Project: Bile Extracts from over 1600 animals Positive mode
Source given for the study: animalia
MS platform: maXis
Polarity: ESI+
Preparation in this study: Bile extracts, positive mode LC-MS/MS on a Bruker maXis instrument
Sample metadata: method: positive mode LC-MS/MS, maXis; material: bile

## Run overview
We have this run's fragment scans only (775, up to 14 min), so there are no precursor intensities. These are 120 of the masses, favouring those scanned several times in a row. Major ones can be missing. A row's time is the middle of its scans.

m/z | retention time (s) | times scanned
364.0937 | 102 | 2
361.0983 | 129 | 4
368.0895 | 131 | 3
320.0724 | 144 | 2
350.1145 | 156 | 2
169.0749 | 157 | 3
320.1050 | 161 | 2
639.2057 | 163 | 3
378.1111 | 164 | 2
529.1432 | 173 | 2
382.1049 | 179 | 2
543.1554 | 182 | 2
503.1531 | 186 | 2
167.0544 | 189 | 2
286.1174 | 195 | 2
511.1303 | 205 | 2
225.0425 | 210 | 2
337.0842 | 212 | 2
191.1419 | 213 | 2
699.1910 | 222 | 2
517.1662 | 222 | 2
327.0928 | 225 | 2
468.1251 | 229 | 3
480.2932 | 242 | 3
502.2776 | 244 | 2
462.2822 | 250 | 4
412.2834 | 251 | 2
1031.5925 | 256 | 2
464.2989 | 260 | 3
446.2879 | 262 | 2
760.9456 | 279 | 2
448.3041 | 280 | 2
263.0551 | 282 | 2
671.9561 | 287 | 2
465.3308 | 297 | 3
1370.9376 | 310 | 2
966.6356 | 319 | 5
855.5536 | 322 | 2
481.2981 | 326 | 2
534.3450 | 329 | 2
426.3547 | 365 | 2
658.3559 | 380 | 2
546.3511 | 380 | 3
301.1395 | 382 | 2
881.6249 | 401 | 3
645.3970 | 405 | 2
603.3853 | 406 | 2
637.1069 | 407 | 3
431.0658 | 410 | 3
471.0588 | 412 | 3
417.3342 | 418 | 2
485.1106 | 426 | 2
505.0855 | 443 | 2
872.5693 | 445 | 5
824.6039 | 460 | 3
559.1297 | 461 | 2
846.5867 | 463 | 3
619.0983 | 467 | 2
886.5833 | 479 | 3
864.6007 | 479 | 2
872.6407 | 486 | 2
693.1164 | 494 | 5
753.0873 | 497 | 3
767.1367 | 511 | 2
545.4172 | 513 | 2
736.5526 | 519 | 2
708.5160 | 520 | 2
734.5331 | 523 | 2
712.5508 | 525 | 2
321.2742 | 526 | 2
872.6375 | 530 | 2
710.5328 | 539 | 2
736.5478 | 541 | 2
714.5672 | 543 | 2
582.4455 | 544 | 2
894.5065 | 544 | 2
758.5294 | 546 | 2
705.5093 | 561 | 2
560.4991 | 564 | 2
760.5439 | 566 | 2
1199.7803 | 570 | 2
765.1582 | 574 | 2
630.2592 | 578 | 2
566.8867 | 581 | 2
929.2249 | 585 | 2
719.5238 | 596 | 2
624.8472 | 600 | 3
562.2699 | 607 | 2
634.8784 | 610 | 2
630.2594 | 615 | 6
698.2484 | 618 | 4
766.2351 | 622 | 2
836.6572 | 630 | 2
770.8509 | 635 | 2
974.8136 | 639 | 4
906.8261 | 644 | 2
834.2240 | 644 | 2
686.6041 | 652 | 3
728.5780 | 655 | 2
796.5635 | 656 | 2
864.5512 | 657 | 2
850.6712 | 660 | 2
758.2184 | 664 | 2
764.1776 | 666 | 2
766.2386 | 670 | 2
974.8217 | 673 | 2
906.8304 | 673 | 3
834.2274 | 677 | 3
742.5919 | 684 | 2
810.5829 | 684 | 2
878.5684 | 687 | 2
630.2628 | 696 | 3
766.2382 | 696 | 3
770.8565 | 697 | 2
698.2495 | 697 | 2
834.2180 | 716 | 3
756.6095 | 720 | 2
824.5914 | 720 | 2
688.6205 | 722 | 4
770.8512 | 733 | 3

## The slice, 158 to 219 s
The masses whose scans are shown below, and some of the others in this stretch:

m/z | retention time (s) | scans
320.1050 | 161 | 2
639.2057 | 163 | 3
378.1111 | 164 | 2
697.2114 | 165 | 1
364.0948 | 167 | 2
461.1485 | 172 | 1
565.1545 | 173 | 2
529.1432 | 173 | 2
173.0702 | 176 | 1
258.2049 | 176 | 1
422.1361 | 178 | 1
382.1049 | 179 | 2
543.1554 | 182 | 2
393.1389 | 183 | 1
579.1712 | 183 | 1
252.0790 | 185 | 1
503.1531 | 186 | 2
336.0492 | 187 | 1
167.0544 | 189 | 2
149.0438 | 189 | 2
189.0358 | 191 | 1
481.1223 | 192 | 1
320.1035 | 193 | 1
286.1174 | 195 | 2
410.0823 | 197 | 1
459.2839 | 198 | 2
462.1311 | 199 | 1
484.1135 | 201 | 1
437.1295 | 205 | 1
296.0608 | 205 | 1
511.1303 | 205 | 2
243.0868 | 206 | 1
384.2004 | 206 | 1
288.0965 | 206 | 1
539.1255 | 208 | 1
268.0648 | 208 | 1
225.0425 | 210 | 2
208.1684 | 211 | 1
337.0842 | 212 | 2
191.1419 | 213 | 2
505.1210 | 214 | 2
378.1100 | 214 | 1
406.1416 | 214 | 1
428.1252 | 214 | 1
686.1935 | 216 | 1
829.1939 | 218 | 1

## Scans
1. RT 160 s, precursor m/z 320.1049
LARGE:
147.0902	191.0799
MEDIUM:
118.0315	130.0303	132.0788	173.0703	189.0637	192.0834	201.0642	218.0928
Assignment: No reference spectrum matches. Formula candidates: C15H18N3O3S+ 0.76. Top candidate: [M+H]+ of C15H17N3O3S. If C15H18N3O3S+: assigned ions: 218.0928 C11H12N3O2+, 201.0642 C11H9N2O2+, 191.0799 C10H11N2O2+, 189.0637 C10H9N2O2+, 173.0703 C10H9N2O+, 147.0902 C9H11N2+, 130.0303 C5H8NOS+, 118.0315 C4H8NOS+.

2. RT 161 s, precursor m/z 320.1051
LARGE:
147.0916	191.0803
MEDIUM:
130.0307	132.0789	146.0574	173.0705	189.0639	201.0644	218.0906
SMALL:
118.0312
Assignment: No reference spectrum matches. Formula candidates: C15H18N3O3S+ 0.77. Top candidate: [M+H]+ of C15H17N3O3S. If C15H18N3O3S+: peaks explained: 218.0906 C11H12N3O2+, 201.0644 C11H9N2O2+, 191.0803 C10H11N2O2+, 189.0639 C10H9N2O2+, 173.0705 C10H9N2O+, 147.0916 C9H11N2+, 146.0574 C4H8N3O3+, 132.0789 C9H10N+, 130.0307 C5H8NOS+, 118.0312 C4H8NOS+.

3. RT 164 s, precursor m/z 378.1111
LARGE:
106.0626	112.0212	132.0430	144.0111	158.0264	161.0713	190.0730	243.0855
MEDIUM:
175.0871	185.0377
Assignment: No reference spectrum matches. Formula candidates: C17H20N3O5S+ 0.51. Top candidate: [M+H]+ of C17H19N3O5S. If C17H20N3O5S+: fragment formulas: 243.0855 C15H15OS+, 175.0871 C10H11N2O+, 161.0713 C9H9N2O+, 158.0264 C6H8NO2S+, 144.0111 C5H6NO2S+, 132.0430 C8H6NO+, 112.0212 C5H6NS+.

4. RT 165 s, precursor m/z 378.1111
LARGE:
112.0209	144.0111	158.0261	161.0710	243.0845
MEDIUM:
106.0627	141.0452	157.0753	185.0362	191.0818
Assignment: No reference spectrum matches. Formula candidates: C17H20N3O5S+ 0.55. Top candidate: [M+H]+ of C17H19N3O5S. If C17H20N3O5S+: peaks explained: 243.0845 C15H15OS+, 191.0818 C10H11N2O2+, 161.0710 C9H9N2O+, 158.0261 C6H8NO2S+, 157.0753 C10H9N2+, 144.0111 C5H6NO2S+, 141.0452 C9H5N2+, 112.0209 C5H6NS+.

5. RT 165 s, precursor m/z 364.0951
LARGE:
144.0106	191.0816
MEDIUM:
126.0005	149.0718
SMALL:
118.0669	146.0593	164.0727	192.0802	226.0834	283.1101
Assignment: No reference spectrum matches. Formula candidates: C16H18N3O5S+ 0.52. Top candidate: [M+H]+ of C16H17N3O5S. If C16H18N3O5S+: assigned ions: 283.1101 C16H15N2O3+, 191.0816 C10H11N2O2+, 149.0718 C8H9N2O+, 146.0593 C9H8NO+, 144.0106 C5H6NO2S+, 126.0005 C5H4NOS+, 118.0669 C5H12NS+.

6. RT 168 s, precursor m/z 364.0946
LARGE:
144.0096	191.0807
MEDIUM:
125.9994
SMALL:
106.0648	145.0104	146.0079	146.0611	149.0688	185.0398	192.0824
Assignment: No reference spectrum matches. Formula candidates: C16H18N3O5S+ 0.30.

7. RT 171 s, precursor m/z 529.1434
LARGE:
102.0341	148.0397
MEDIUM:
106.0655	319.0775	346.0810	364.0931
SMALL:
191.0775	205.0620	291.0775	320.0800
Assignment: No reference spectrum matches. No formula scored well. Fragments with one fitting formula: 106.0655 C7H8N+, 102.0341 C7H4N+.

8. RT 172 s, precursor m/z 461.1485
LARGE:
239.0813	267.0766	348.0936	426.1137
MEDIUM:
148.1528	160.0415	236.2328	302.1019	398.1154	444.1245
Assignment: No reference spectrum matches. Formula candidates: C21H25N4O6S+ 0.74. Top candidate: [M+H]+ of C21H24N4O6S. If C21H25N4O6S+: assigned ions: 444.1245 C21H22N3O6S+, 426.1137 C21H20N3O5S+, 398.1154 C20H20N3O4S+, 160.0415 C6H10NO2S+. Neutral losses: NH3 to 444.1245, H2O + NH3 to 426.1137.

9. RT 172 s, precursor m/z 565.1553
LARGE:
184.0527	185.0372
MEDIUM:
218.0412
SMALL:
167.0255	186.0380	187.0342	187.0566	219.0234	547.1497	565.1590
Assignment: Likely Isoschaftoside, O=c1cc(-c2ccc(O)cc2)oc2c(C3OC(CO)C(O)C(O)C3O)c(O)c(C3OCC(O)C(O)C3O)c(O)c12 or a close isomer (C26H28O14, [M+H]+). Likely class: Flavonoids. This scan alone may not settle the call.

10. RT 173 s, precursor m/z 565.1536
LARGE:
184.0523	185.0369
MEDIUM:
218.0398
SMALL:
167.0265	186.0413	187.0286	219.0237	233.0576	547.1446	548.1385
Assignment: [M+H]+ of C26H28O14: Isoschaftoside, O=c1cc(-c2ccc(O)cc2)oc2c(C3OC(CO)C(O)C(O)C3O)c(O)c(C3OCC(O)C(O)C3O)c(O)c12, or an isomer much like it. Likely class: Flavonoids. This scan alone may not settle the call.

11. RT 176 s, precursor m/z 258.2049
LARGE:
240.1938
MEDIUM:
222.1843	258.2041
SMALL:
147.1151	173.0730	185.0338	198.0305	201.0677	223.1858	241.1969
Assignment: Likely formula C14H27NO3 ([M+H]+, ion C14H28NO3+). This scan alone may not settle the call.
Peak formulas, by exact mass:
m/z 258.2041 C14H28NO3+ (precursor)
m/z 240.1938 C14H26NO2+
m/z 222.1843 C14H24NO+
m/z 147.1151 C11H15+

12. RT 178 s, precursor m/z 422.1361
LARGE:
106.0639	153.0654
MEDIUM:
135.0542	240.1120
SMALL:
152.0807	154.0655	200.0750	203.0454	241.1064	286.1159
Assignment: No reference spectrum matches. Formula candidates: C19H24N3O6S+ 0.14.

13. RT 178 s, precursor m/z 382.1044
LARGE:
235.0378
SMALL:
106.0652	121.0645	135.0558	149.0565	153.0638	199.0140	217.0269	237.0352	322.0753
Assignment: Tentative composition C17H17N3NaO6+. Another ion of the same compound would help confirm this.
Peak formulas, by exact mass:
m/z 135.0558 C7H7N2O+
m/z 121.0645 C8H9O+
m/z 106.0652 C7H8N+

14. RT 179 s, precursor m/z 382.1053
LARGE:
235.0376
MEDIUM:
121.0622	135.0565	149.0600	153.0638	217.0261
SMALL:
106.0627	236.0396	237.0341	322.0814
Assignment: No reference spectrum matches. Formula candidates: C16H20N3O6S+ 0.43.

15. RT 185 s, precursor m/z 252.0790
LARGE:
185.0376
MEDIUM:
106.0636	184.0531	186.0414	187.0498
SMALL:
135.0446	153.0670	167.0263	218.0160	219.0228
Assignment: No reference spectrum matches. Formula candidates: C11H14N3O2S+ 0.65. Top candidate: [M+H]+ of C11H13N3O2S. If C11H14N3O2S+: peaks explained: 187.0498 C10H7N2O2+, 185.0376 C7H9N2O2S+, 184.0531 C7H10N3OS+, 167.0263 C7H7N2OS+, 153.0670 C7H9N2O2+, 135.0446 C8H7O2+, 106.0636 C7H8N+.

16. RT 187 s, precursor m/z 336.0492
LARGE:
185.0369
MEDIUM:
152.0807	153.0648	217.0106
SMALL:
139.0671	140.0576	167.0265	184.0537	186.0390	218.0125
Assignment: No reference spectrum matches. Formula candidates: C10H14N3O8S+ 0.47.

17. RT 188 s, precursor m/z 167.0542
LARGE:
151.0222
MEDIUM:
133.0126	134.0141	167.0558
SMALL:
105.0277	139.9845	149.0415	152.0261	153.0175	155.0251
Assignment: Tentative composition C5H11O6+. This scan alone may not settle the call.
Peak formulas, by exact mass:
m/z 167.0558 C5H11O6+ (precursor)
m/z 151.0222 C4H7O6+
m/z 133.0126 C4H5O5+
Chance of each structure for C5H10O6 [M+H]+:
Xylonic acid, O=C(O)C(O)C(O)C(O)CO, p=0.18
none of these, p=0.82

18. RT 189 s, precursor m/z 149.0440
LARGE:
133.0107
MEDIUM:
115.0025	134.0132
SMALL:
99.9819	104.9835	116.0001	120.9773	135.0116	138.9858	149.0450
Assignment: Tentative composition C4H6N4NaO+. This scan alone may not settle the call.

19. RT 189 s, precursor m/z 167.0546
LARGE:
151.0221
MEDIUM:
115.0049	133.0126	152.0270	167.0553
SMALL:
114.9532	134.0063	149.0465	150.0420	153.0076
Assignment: Tentative composition C5H11O6+. This scan alone may not settle the call.
Peak formulas, by exact mass:
m/z 167.0553 C5H11O6+ (precursor)
m/z 151.0221 C4H7O6+
m/z 133.0126 C4H5O5+
Chance of each structure for C5H10O6 [M+H]+:
Xylonic acid, O=C(O)C(O)C(O)C(O)CO, p=0.18
none of these, p=0.82

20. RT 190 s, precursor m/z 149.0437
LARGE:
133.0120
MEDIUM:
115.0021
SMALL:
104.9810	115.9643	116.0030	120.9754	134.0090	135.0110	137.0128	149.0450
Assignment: Tentative composition C4H6N4NaO+. This scan alone may not settle the call.

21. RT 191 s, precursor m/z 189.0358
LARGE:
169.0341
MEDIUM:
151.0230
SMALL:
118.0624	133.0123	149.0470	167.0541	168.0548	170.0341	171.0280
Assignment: Tentative composition C5H10NaO6+. Another ion of the same compound would help confirm this. Some main peaks are unassigned, so the spectrum may be mixed.

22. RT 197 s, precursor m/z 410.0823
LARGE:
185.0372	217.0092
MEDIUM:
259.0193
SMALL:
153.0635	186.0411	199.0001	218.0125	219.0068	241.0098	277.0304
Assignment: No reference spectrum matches. Formula candidates: C16H16N3O10+ 0.64. Top candidate: [M+H]+ of C16H15N3O10. If C16H16N3O10+: assigned ions: 277.0304 C8H9N2O9+, 259.0193 C8H7N2O8+, 241.0098 C8H5N2O7+, 217.0092 C6H5N2O7+.

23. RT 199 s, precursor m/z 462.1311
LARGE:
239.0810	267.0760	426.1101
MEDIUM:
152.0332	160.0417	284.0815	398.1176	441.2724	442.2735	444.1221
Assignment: [M+H]+ of C21H23N3O7S; a weak lead is Lenampicillin, Cc1oc(=O)oc1COC(=O)C1N2C(=O)C(NC(=O)C(N)c3ccccc3)C2SC1(C)C or something close to it.
Peak formulas, by exact mass:
m/z 444.1221 C21H22N3O6S+
m/z 426.1101 C21H20N3O5S+
m/z 398.1176 C20H20N3O4S+
m/z 267.0760 C15H11N2O3+
m/z 239.0810 C14H11N2O2+
m/z 160.0417 C6H10NO2S+
m/z 152.0332 C7H6NO3+

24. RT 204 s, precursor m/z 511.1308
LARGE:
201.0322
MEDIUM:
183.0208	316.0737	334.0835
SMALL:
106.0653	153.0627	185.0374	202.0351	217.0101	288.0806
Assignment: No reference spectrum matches. Formula candidates: C20H23N4O12+ 0.62; C25H23N2O10+ 0.09. Top candidate: [M+H]+ of C20H22N4O12. If C20H23N4O12+: fragments: 334.0835 C18H12N3O4+, 288.0806 C10H14N3O7+, 217.0101 C6H5N2O7+, 106.0653 C7H8N+.

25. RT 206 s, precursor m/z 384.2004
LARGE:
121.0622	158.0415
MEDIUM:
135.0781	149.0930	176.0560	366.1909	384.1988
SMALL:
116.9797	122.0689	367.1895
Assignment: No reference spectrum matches. Formula candidates: C17H31NNaO7+ 0.15. Neutral losses: H2O to 366.1909.

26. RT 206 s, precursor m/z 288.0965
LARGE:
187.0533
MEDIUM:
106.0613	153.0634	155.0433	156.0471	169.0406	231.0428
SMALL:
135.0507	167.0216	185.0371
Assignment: Tentative composition C17H15NNaO2+. Another ion of the same compound would help confirm this.
Peak formulas, by exact mass:
m/z 231.0428 C14H8NaO2+
m/z 106.0613 C5H9NNa+

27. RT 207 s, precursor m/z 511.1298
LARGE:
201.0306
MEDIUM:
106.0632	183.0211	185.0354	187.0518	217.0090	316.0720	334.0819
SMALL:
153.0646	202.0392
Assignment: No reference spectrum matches. Formula candidates: C20H23N4O12+ 0.24.

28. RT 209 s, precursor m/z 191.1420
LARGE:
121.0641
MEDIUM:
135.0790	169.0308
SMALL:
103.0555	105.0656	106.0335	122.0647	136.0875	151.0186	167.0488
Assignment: Tentative composition C13H19O+. Another ion of the same compound would help confirm this.
Peak formulas, by exact mass:
m/z 135.0790 C9H11O+
m/z 121.0641 C8H9O+
m/z 103.0555 C8H7+

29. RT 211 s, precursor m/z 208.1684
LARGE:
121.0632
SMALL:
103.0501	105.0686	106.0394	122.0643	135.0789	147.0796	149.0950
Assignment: Tentative composition C13H22NO+. This scan alone may not settle the call.
Peak formulas, by exact mass:
m/z 135.0789 C9H11O+
m/z 121.0632 C8H9O+
m/z 105.0686 C8H9+

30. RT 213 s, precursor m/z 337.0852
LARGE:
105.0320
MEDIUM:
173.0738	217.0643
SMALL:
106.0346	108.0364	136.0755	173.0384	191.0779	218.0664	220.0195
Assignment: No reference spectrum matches. Formula candidates: C15H17N2O5S+ 0.46.

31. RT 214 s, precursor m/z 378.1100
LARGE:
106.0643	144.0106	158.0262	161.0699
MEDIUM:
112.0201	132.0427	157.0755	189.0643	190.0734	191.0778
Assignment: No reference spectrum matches. Formula candidates: C15H19F3N3O3S+ 0.46; C17H20N3O5S+ 0.25.

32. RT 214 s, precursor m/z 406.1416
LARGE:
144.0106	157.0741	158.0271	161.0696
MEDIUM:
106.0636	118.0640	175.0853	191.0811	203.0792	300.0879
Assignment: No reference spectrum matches. Formula candidates: C19H24N3O5S+ 0.43.

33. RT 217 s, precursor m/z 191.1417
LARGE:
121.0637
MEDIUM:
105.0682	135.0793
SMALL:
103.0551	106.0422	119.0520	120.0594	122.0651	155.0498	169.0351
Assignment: Tentative composition C13H19O+.
Peak formulas, by exact mass:
m/z 135.0793 C9H11O+
m/z 121.0637 C8H9O+
m/z 105.0682 C8H9+
m/z 103.0551 C8H7+

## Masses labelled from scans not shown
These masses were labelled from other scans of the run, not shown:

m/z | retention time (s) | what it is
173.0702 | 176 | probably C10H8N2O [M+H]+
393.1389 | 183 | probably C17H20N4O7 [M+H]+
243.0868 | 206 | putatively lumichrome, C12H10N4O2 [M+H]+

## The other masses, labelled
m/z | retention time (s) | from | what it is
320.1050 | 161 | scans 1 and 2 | unknown
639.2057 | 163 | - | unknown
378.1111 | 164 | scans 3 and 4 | unknown
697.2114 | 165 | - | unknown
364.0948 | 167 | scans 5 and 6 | unknown
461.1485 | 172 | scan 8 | unknown
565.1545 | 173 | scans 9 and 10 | likely Isoschaftoside or an isomer, C26H28O14 [M+H]+
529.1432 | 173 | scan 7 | unknown
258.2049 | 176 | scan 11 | probably C14H27NO3 [M+H]+
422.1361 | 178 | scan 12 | unknown
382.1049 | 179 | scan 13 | tentatively C17H17N3NaO6+
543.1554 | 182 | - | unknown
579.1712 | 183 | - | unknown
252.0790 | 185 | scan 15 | unknown
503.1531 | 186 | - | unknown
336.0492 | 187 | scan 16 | unknown
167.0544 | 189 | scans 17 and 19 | tentatively C5H11O6+
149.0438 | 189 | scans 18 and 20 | tentatively C4H6N4NaO+
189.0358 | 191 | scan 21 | tentatively C5H10NaO6+ (the spectrum may be mixed)
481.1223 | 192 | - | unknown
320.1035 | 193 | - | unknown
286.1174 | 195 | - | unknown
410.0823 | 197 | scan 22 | unknown
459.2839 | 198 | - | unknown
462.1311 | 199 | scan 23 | tentatively Lenampicillin or an isomer, C21H23N3O7S [M+H]+
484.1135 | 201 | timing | probably [M+Na]+ of the molecule that gives 462.1311 (tentatively Lenampicillin or an isomer)
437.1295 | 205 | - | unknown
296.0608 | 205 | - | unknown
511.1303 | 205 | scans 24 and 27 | unknown
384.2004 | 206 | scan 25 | unknown
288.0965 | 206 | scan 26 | tentatively C17H15NNaO2+
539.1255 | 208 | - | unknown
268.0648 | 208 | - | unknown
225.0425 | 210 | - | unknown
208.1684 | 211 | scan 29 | tentatively C13H22NO+
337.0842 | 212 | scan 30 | unknown
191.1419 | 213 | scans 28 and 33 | tentatively C13H19O+
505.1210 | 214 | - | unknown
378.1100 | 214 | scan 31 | unknown
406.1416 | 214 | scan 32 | unknown
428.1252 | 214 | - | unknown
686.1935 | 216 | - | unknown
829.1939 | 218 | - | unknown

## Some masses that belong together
- At 199 s, 2 masses probably come from one molecule, tentatively Lenampicillin or an isomer (C21H23N3O7S): 462.1311 [M+H]+ and 484.1135 [M+Na]+.